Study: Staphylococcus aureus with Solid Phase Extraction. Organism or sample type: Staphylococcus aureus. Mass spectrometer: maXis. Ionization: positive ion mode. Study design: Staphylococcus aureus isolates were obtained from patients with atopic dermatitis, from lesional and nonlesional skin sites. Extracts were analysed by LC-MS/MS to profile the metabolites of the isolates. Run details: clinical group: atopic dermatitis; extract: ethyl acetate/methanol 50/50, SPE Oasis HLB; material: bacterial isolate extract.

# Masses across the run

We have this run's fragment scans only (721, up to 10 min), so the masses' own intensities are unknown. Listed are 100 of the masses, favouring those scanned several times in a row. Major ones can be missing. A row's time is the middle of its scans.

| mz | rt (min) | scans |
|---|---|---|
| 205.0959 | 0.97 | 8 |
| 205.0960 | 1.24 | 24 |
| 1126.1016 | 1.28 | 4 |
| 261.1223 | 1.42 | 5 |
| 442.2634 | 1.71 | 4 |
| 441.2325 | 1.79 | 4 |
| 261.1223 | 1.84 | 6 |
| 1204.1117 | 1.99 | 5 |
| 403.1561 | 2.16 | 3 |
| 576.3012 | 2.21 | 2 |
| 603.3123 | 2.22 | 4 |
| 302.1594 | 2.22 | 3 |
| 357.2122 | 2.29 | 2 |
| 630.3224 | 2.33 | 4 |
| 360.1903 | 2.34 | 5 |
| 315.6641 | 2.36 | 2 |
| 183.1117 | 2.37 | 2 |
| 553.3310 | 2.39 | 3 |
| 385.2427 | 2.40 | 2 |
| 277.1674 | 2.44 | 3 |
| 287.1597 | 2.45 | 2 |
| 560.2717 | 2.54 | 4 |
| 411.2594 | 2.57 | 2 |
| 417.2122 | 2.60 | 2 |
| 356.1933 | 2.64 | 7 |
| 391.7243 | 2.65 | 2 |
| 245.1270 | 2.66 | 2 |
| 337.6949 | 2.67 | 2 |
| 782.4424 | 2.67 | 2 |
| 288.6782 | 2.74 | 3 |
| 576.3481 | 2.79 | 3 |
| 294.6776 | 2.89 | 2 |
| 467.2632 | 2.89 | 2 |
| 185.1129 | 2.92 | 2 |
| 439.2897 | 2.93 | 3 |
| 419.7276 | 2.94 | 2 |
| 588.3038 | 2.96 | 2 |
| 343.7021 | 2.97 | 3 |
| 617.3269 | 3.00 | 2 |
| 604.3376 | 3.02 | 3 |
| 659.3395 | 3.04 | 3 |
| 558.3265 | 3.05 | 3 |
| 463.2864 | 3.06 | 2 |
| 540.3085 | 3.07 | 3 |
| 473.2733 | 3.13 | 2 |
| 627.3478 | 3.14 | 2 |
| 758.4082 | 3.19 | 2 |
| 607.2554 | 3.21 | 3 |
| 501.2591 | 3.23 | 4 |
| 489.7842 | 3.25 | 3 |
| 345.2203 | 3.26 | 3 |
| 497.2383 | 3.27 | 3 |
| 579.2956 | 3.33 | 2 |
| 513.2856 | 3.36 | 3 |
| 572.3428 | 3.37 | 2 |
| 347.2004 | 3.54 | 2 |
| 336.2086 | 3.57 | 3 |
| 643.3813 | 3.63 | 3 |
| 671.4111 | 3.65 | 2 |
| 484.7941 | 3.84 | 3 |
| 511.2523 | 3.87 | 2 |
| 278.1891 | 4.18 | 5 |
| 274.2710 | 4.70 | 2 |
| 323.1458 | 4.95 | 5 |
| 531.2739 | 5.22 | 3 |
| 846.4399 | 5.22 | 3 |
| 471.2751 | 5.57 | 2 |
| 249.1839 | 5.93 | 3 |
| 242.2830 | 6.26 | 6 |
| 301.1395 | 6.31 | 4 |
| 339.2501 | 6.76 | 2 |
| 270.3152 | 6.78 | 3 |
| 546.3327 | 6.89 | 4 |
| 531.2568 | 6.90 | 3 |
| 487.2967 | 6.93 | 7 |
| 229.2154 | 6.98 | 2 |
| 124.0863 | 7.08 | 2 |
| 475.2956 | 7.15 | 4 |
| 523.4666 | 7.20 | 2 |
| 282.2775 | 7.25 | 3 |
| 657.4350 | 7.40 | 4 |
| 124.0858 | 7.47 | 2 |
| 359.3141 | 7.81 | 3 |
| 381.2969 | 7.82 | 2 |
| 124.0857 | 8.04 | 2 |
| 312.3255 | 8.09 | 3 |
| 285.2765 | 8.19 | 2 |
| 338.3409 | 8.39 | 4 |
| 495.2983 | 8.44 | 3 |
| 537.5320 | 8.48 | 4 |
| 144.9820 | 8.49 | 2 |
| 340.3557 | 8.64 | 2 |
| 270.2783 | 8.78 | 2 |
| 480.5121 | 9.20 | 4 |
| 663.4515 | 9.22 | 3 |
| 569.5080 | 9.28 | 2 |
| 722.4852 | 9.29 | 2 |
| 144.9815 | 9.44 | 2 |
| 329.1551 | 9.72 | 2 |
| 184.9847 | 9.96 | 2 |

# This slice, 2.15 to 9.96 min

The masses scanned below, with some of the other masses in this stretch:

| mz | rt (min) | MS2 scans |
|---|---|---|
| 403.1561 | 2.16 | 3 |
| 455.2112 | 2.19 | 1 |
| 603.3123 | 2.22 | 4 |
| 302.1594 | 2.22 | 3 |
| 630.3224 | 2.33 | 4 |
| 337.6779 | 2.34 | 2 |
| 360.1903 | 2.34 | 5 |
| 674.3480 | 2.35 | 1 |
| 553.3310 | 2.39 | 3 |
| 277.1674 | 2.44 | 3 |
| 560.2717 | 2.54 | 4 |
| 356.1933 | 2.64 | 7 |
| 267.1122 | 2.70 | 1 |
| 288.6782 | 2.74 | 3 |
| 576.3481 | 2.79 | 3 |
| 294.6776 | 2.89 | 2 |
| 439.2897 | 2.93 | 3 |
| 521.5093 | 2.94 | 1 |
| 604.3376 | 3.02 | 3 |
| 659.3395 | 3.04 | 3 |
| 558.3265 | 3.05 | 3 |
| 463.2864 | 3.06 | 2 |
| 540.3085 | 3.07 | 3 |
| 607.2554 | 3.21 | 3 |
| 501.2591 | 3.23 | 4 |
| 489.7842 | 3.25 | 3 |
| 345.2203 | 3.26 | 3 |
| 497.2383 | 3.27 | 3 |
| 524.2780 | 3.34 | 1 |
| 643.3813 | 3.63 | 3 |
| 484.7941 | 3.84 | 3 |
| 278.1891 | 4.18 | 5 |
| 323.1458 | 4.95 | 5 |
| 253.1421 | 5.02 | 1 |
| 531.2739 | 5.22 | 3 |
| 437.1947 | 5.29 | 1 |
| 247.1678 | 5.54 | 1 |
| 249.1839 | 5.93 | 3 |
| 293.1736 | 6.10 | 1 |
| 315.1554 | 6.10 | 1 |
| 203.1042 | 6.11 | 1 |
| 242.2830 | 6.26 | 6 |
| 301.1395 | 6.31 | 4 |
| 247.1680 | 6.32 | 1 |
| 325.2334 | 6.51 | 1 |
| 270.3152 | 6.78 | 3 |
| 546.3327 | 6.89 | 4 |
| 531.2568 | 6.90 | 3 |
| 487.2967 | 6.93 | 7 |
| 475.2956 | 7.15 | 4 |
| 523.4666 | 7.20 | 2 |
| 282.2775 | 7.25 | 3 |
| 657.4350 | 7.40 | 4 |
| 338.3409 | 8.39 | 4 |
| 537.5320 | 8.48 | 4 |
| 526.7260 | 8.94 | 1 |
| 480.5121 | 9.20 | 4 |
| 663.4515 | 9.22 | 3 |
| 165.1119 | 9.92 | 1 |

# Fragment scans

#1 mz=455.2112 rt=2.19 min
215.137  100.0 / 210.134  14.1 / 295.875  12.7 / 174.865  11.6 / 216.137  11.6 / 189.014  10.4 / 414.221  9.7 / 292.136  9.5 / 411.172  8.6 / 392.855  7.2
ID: Composition C20H31N4O8+; not identified further. A better scan would help confirm this. Estimated probability 0.94.
Candidates for C20H32N4O9 [M+H-H2O]+, with the chance of each: CC(C)C(NC(=O)C1CCCN1C(=O)C(CCC(=O)O)NC(=O)C(N)CCC(=O)O)C(=O)O (in silico) 0.17; not listed 0.83
Fragment ions: 189.014: C5H5N2O6+; 210.134: C8H20NO5+; 215.137: C10H19N2O3+; 216.137: C14H18NO+; 292.136: C12H22NO7+; 411.172: C19H27N2O8+

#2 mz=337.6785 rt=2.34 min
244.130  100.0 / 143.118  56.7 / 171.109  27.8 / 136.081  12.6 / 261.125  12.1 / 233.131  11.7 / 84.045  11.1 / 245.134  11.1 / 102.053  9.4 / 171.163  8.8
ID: Low-mass fragments fit 102.053 C4H8NO2+, 84.045 C4H6NO+.

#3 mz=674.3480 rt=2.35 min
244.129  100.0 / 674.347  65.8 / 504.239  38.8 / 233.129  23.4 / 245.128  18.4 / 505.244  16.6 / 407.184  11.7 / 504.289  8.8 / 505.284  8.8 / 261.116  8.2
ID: Best ion formula, uncertain: C32H48N7O9+. Estimated probability 0.58.
Candidates for C32H47N7O9 [M+H]+, with the chance of each: CC(N)C(=O)NC(C(=O)N1CCCC1C(=O)NC(Cc1ccc(O)cc1)C(=O)N1CCCC1C(=O)NC(CCC(N)=O)C(=O)O)C(C)C 0.21; not listed 0.79
Fragment ions: 245.128: C14H17N2O2+; 674.347: precursor

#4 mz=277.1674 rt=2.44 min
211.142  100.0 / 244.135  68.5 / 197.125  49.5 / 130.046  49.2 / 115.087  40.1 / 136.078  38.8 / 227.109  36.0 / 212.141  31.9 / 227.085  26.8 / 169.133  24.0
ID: Low-mass fragments fit 115.087 C5H11N2O+.

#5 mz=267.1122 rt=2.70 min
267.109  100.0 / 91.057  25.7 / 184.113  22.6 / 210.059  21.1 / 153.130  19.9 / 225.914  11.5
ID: Best ion formula, uncertain: C16H15N2O2+. A better scan would help confirm this.

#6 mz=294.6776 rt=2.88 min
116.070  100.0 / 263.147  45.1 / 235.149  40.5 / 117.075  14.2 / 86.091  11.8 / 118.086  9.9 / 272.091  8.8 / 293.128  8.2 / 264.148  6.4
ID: Unknown.

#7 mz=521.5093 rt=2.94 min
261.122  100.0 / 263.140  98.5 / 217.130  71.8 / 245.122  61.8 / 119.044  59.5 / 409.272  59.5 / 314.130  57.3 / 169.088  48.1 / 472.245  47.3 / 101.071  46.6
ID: Low-mass fragments fit 101.071 C4H9N2O+.

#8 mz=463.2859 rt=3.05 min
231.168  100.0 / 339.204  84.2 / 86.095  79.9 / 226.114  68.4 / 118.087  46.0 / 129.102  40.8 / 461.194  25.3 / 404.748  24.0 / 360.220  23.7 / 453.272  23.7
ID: Low-mass fragments fit 118.087 C5H12NO2+, 86.095 C5H12N+. Possible markers: 86.095 (leucine or isoleucine immonium).

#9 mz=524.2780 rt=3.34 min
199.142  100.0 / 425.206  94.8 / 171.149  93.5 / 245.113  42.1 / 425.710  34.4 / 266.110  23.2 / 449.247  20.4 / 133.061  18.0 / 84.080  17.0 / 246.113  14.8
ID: Neutral losses: C2H5NO2 to 449.247. Low-mass fragments fit 84.080 C5H10N+. Possible markers: 84.080 (lysine or pipecolate immonium).

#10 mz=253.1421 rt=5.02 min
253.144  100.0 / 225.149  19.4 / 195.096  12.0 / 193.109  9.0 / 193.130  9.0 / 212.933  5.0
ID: Composition C14H21O4+; not identified further. A better scan would help confirm this.

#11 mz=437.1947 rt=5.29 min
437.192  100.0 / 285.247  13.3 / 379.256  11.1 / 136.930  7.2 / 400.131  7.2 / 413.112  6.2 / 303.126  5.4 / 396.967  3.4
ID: Best ion formula, uncertain: C24H30NaO6+. This ion alone may not settle the call.

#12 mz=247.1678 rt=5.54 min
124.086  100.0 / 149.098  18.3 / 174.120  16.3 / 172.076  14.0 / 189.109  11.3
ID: Best ion formula, uncertain: C12H19N6+. A better scan would help confirm this. Estimated probability 0.66.
Fragment ions: 124.086: C6H10N3+

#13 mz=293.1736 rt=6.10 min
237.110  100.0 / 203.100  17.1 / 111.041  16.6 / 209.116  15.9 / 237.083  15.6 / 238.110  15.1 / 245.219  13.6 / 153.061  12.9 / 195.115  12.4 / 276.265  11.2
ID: Best ion formula, uncertain: C17H25O4+. A better scan would help confirm this. Estimated probability 0.71.
Candidates for C17H24O4 [M+H]+, with the chance of each: CCC(C)C(=O)c1c(OC)cc2c(c1O)CCC(C)(C)O2 0.09; CCC(C)C(=O)c1c(O)cc(OC)c(CC=C(C)C)c1O 0.03; not listed 0.88
Fragment ions: 195.115: C15H15+; 209.116: C12H17O3+; 237.110: C13H17O4+

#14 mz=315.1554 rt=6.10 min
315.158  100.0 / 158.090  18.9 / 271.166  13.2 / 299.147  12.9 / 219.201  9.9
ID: Best ion formula, uncertain: C17H24NaO4+. This ion alone may not settle the call.

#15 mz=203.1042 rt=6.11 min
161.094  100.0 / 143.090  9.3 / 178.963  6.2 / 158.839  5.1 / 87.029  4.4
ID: Best ion formula, uncertain: C13H15O2+. Estimated probability 0.54.
Fragment ions: 161.094: C11H13O+

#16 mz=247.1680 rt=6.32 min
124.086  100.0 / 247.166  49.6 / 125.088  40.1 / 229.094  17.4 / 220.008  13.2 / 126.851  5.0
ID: Best ion formula, uncertain: C12H19N6+. A better scan would help confirm this. Estimated probability 0.83.
Fragment ions: 124.086: C6H10N3+; 247.166: precursor

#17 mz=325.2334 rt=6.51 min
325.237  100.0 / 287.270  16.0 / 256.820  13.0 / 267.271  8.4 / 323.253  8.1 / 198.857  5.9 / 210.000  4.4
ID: Composition C17H34NaO4+; not identified further. This ion alone may not settle the call.

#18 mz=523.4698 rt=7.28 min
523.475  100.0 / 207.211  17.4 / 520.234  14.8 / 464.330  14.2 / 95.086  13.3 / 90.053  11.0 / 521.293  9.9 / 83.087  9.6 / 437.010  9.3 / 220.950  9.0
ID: Best ion formula, uncertain: C33H63O4+.

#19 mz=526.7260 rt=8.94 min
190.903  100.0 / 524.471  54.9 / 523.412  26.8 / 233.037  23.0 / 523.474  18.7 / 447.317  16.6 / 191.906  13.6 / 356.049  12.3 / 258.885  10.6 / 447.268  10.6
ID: Likely inorganic or metal-containing ion. A better scan would help confirm this. Estimated probability 0.77.

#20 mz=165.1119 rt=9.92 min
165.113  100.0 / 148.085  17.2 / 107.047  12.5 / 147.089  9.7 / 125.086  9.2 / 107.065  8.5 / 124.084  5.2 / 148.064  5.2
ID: Composition C8H13N4+; not identified further. A better scan would help confirm this.

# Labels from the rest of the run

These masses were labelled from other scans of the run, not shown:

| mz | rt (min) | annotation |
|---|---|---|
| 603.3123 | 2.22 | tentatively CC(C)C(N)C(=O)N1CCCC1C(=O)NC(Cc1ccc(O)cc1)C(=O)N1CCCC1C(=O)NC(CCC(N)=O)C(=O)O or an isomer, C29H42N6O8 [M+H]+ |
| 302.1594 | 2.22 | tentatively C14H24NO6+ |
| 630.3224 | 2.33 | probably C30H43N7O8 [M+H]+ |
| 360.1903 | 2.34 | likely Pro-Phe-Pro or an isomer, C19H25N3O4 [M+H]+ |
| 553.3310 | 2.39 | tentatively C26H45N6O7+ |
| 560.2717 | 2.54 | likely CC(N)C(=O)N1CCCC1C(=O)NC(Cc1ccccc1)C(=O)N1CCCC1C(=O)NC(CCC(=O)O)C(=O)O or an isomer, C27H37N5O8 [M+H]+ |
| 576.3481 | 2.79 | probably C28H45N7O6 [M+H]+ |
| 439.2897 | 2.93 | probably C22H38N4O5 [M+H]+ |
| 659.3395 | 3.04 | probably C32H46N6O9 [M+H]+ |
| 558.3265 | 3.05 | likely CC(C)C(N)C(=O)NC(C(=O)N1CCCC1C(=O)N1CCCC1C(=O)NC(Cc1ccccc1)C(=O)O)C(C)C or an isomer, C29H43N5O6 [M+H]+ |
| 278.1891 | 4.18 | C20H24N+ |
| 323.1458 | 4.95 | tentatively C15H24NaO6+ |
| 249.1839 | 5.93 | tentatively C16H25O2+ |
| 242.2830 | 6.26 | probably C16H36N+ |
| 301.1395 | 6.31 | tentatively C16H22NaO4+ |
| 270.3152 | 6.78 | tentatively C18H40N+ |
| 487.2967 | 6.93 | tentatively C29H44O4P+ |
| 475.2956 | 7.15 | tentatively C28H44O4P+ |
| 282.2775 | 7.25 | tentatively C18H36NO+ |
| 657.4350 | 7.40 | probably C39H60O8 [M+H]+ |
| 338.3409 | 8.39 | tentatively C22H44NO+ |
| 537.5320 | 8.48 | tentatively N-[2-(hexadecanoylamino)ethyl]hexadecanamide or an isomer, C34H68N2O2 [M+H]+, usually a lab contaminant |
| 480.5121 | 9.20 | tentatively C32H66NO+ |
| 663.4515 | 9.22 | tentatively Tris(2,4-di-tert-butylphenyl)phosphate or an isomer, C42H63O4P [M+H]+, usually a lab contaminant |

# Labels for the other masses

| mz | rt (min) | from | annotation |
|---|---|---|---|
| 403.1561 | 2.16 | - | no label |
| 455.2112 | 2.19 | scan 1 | probably C20H31N4O8+ |
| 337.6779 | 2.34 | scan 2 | no label |
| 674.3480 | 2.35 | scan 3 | tentatively C32H48N7O9+ |
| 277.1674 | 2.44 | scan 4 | no label |
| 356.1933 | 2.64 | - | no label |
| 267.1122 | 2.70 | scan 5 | tentatively C16H15N2O2+ |
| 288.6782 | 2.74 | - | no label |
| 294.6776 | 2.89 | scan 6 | no label |
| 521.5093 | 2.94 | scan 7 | no label |
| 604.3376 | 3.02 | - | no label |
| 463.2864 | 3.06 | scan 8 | no label |
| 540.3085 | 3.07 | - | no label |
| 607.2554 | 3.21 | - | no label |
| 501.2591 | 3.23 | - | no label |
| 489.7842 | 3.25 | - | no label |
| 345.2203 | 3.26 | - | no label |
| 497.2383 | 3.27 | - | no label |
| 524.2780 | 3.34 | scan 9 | no label |
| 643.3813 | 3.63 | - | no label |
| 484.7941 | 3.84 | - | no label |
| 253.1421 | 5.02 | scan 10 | probably C14H21O4+ |
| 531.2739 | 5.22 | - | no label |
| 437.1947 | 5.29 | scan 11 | tentatively C24H30NaO6+ |
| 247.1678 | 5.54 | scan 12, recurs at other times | tentatively C12H19N6+ (perhaps background, or a peak's tail) |
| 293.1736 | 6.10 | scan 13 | tentatively C17H25O4+ |
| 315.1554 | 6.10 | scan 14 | tentatively C17H24NaO4+ |
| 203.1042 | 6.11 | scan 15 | tentatively C13H15O2+ |
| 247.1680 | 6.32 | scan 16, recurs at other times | tentatively C12H19N6+ (perhaps background, or a peak's tail) |
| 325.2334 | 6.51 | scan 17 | probably C17H34NaO4+ |
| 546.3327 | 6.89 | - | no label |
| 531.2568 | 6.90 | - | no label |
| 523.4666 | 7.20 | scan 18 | tentatively C33H63O4+ |
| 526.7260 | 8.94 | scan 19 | probably an inorganic or metal-containing ion |
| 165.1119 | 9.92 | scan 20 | probably C8H13N4+ |